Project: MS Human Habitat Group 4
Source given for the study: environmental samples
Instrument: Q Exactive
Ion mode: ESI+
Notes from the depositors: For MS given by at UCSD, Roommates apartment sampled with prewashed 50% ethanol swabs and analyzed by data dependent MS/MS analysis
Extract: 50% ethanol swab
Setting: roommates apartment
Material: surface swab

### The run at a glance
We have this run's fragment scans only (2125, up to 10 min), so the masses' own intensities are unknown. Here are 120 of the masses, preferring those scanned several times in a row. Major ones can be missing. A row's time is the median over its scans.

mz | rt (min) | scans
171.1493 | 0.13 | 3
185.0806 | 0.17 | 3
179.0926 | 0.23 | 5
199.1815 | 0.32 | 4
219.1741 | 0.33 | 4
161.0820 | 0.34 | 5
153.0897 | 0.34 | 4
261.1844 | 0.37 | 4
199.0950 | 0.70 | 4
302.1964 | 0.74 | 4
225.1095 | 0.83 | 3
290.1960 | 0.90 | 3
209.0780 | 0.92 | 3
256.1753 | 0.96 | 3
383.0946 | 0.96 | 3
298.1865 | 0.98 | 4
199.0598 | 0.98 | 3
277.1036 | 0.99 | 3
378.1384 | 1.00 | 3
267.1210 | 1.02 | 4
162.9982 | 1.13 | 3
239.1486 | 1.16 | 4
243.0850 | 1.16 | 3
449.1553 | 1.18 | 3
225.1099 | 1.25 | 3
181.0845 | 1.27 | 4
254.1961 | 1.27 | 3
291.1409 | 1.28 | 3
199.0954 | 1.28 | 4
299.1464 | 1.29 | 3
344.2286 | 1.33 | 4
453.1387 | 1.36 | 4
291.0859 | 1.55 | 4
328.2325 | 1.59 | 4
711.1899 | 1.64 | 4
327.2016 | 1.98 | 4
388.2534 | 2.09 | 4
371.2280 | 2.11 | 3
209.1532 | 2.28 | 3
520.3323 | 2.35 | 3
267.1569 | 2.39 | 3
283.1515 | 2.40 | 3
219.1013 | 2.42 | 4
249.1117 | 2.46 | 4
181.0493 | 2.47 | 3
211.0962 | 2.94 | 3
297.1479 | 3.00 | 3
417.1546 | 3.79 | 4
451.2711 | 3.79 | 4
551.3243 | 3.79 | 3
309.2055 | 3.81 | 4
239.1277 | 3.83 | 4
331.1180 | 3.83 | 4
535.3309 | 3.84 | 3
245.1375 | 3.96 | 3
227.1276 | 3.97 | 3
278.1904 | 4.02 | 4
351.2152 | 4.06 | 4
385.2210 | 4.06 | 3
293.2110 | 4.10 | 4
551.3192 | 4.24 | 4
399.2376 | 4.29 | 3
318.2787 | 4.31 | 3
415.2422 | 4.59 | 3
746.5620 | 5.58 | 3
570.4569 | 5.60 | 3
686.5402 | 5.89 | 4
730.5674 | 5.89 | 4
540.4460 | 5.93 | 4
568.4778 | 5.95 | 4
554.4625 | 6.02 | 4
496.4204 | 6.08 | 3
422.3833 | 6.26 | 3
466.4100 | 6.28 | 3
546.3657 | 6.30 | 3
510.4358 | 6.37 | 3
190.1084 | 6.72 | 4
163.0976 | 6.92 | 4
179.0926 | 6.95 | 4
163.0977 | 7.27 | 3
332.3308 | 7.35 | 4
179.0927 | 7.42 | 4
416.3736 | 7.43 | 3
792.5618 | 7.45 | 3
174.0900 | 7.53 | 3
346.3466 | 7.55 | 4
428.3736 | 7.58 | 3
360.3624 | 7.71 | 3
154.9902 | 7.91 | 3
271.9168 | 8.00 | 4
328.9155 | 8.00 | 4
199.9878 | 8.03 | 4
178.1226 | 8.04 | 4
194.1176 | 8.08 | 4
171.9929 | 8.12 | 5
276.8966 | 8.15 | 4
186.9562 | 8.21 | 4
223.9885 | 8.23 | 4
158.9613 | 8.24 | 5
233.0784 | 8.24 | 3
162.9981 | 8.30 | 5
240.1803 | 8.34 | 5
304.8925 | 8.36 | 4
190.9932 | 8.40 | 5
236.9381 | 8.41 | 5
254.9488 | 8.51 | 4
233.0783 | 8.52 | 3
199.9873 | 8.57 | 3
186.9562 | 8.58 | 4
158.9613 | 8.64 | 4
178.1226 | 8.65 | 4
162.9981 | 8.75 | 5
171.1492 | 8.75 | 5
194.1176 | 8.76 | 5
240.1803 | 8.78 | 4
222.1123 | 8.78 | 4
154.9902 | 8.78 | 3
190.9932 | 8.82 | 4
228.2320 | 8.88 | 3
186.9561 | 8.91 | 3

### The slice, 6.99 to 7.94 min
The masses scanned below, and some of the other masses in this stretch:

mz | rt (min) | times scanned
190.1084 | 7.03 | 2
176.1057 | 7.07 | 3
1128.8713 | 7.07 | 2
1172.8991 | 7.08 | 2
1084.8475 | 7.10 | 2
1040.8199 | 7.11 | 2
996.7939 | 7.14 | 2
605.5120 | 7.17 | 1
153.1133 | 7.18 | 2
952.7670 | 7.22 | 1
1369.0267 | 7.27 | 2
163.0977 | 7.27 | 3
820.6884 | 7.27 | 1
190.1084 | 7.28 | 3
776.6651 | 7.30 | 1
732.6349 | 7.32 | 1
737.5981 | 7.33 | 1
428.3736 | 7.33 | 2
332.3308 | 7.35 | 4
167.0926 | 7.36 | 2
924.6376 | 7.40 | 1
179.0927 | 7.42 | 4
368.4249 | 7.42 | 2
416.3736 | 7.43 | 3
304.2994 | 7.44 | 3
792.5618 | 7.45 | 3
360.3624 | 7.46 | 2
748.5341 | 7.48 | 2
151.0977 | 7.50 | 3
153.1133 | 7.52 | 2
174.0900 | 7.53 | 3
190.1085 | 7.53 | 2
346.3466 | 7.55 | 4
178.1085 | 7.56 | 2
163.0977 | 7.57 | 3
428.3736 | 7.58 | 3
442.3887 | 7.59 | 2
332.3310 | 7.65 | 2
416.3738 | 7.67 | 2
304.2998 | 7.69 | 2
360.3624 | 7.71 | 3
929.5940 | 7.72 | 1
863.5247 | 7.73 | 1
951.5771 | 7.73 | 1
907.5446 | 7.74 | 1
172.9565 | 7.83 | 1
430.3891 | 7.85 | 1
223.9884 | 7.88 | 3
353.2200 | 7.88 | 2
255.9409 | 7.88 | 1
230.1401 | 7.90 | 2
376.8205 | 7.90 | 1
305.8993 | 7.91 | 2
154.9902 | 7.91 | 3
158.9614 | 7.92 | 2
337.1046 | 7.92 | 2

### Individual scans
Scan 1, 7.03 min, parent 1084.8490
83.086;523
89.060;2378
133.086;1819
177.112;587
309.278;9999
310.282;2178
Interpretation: Small ions: 89.060 C4H9O2+, 83.086 C6H11+. Often a marker: 89.060 (polyethylene glycol unit); isomers are possible.

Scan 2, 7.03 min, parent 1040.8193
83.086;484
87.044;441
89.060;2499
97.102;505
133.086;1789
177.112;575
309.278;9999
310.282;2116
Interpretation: Small ions: 97.102 C7H13+, 89.060 C4H9O2+. Often a marker: 89.060 (polyethylene glycol unit); isomers are possible.

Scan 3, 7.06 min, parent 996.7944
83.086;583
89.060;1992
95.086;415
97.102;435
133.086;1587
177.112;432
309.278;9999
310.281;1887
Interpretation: Small ions: 89.060 C4H9O2+, 83.086 C6H11+. Often a marker: 89.060 (polyethylene glycol unit); isomers are possible.

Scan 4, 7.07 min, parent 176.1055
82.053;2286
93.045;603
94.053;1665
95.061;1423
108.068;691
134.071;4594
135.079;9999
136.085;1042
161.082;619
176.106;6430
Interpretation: Small ions: 134.071 C7H8N3+.

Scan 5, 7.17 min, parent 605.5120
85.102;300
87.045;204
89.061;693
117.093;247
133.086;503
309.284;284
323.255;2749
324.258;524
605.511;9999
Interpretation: C36H70NaO5+; most likely C36H70O5 as [M+Na]+. No structure assigned. This ion alone may not settle the call. Confidence 0.83.
Fragment ions:
- 85.102: C6H13+
- 323.255: C18H36NaO3+
- 605.511: C36H70NaO5+ precursor

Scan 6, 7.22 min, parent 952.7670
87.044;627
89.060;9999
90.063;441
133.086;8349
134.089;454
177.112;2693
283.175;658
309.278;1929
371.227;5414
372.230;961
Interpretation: Small ions: 89.060 C4H9O2+, 87.044 C4H7O2+. Often a marker: 89.060 (polyethylene glycol unit); isomers are possible.

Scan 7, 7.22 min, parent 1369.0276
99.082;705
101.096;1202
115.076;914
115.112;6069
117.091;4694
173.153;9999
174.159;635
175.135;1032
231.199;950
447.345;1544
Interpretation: Small ions: 117.091 C6H13O2+, 115.112 C7H15O+, 115.076 C6H11O2+, 101.096 C6H13O+.

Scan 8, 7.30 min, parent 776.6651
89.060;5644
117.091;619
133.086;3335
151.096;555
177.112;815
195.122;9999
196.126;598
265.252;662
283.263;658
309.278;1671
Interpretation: Small ions: 89.060 C4H9O2+. Often a marker: 89.060 (polyethylene glycol unit); isomers are possible.

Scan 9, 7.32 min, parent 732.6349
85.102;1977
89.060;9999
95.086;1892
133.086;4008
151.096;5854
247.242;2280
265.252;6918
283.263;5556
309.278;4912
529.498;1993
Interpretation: Tentative composition C42H86NO8+. Confidence 0.50.
Fragment ions:
- 85.102: C6H13+
- 95.086: C7H11+
- 151.096: C6H15O4+
- 247.242: C18H31+
- 265.252: C18H33O+
- 283.263: C18H35O2+
- 309.278: C20H37O2+

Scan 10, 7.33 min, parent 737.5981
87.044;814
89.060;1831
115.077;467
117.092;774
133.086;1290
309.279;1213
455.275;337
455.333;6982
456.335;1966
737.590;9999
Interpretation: Small ions: 89.060 C4H9O2+, 87.044 C4H7O2+. Often a marker: 89.060 (polyethylene glycol unit); isomers are possible.

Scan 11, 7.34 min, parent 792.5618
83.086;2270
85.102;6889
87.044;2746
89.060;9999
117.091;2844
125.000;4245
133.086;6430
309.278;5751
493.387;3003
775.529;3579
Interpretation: Small ions: 117.091 C6H13O2+, 89.060 C4H9O2+, 87.044 C4H7O2+, 85.102 C6H13+, 83.086 C6H11+. Often a marker: 89.060 (polyethylene glycol unit); isomers are possible.

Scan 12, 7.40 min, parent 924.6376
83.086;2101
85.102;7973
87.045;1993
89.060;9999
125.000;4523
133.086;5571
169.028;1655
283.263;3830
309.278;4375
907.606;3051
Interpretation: C44H95NO16P+; most likely C44H91O16P as [M+NH4]+. No structure assigned. Confidence 0.82.
Chance of each structure for C44H91O16P [M+NH4]+:
- CCCCCCCCCCOCCOCCOCCOCCOCCOCCOP(=O)(O)OCCOCCOCCOCCOCCOCCOCCCCCCCCCC 0.20
- CCCCCCCCCCOCCOCCOCCOCCOCCOCCOCCOCCOCCOCCOCCOCCOP(=O)(O)OCCCCCCCCCC (in silico) 0.03
- something else 0.77
Fragment ions:
- 83.086: C6H11+
- 85.102: C6H13+
- 89.060: C4H9O2+
- 125.000: C2H6O4P+
- 283.263: C18H35O2+
- 309.278: C20H37O2+

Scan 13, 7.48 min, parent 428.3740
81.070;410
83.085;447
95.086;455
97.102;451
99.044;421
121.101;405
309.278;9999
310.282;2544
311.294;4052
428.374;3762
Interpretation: [M]+ of C25H50NO4; a weak lead is CCCCCCCCC=CCCCCCCCC(=O)OCC[N+](C)(CCO)CCO or something close to it. Confidence 0.55.
Fragment ions:
- 81.070: C6H9+
- 83.085: C6H11+
- 95.086: C7H11+
- 97.102: C7H13+
- 99.044: C5H7O2+
- 121.101: C9H13+
- 309.278: C20H37O2+
- 311.294: C20H39O2+
- 428.374: C25H50NO4+ precursor

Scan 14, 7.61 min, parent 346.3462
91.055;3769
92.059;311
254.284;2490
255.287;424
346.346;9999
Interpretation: Candidate ion formulas, none certain: C24H44N+ 0.88. Assuming C24H44N+: peaks explained: 254.284 C17H36N+, 91.055 C7H7+.

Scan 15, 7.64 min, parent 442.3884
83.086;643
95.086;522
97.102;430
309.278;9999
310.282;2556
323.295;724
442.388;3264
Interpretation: Candidate ion formulas, none certain: C26H52NO4+ 0.78. Assuming C26H52NO4+: fragment formulas: 323.295 C21H39O2+, 309.278 C20H37O2+, 95.086 C7H11+, 83.086 C6H11+.

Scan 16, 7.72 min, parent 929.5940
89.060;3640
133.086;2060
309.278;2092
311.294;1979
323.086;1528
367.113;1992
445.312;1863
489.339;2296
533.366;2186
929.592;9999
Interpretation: Small ions: 89.060 C4H9O2+. Often a marker: 89.060 (polyethylene glycol unit); isomers are possible.

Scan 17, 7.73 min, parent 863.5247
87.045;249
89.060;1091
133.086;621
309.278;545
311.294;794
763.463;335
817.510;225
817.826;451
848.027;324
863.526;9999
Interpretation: Small ions: 89.060 C4H9O2+. Often a marker: 89.060 (polyethylene glycol unit); isomers are possible.

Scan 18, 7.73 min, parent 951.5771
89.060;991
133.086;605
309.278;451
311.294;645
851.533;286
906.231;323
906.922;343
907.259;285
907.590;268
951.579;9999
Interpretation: Losses from the precursor: CO2 to 907.590. Small ions: 89.060 C4H9O2+. Often a marker: 89.060 (polyethylene glycol unit); isomers are possible.

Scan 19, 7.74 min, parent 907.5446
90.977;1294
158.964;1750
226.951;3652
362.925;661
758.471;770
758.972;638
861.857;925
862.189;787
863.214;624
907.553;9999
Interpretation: No annotation.

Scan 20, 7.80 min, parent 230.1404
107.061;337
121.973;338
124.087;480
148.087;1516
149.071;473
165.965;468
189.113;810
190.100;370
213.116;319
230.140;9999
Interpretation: Tentative composition C12H16N5+. A better scan would help confirm this. Confidence 0.90.
Fragment ions:
- 107.061: C6H7N2+
- 124.087: C6H10N3+
- 148.087: C8H10N3+ loss of C4H6N2
- 189.113: C10H13N4+ loss of C2H3N
- 230.140: C12H16N5+ precursor

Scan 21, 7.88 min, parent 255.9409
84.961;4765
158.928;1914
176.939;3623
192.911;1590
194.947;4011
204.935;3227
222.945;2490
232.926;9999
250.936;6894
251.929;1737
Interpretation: Likely inorganic or metal-containing ion. Confidence 0.80.

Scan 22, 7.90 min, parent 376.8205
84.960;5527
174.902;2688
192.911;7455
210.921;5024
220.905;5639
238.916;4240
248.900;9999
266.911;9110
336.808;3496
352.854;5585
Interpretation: Likely inorganic or metal-containing ion. Confidence 0.80.

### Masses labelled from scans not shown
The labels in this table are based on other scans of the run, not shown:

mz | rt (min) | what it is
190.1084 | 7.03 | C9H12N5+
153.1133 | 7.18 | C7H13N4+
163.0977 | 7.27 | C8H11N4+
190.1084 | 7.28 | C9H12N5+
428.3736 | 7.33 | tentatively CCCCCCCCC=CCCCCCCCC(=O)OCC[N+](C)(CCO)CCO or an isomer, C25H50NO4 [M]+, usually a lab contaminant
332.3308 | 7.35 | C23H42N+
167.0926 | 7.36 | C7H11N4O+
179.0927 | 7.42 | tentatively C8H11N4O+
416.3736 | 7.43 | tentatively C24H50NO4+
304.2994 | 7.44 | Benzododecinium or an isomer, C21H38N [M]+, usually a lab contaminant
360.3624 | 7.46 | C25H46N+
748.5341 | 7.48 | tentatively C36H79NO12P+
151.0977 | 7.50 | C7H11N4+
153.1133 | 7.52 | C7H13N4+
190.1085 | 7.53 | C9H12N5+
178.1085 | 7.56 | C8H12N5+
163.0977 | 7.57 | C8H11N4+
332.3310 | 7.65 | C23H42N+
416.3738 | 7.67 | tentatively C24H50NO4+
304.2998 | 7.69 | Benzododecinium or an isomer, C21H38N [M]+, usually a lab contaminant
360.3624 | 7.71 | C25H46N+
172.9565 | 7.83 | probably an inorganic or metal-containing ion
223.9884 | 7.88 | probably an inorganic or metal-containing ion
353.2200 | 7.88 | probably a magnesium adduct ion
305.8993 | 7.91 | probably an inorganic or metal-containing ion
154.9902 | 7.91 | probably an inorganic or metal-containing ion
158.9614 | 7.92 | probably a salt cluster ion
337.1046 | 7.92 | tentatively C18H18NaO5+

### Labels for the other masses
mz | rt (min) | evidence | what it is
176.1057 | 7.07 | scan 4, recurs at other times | unassigned (perhaps background, or a peak's tail)
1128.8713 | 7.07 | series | probably a PEG-type polymer or detergent, in a series 44.026 Da apart in neutral mass
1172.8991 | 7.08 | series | probably a PEG-type polymer or detergent, in a series 44.026 Da apart in neutral mass
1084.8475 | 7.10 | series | probably a PEG-type polymer or detergent, in a series 44.026 Da apart in neutral mass
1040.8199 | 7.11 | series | probably a PEG-type polymer or detergent, in a series 44.026 Da apart in neutral mass
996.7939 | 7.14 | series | probably a PEG-type polymer or detergent, in a series 44.026 Da apart in neutral mass
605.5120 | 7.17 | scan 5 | probably C36H70O5 [M+Na]+
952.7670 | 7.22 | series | probably a PEG-type polymer or detergent, in a series 44.026 Da apart in neutral mass
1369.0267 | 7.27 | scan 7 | unassigned
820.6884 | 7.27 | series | probably a PEG-type polymer or detergent, in a series 44.026 Da apart in neutral mass
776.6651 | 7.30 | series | probably a PEG-type polymer or detergent, in a series 44.026 Da apart in neutral mass
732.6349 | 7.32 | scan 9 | tentatively C42H86NO8+
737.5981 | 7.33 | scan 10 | unassigned
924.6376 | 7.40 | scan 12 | probably C44H91O16P [M+NH4]+
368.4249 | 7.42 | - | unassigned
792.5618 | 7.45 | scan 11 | unassigned
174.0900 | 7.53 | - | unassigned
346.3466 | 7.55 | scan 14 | unassigned
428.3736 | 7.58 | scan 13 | tentatively CCCCCCCCC=CCCCCCCCC(=O)OCC[N+](C)(CCO)CCO or an isomer, C25H50NO4 [M]+, usually a lab contaminant
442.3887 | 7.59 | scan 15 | unassigned
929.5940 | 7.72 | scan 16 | unassigned
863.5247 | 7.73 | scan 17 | unassigned
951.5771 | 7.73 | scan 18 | unassigned
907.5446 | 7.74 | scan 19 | unassigned
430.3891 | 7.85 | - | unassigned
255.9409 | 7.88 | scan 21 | probably an inorganic or metal-containing ion
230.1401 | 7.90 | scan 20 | tentatively C12H16N5+
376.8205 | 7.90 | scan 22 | probably an inorganic or metal-containing ion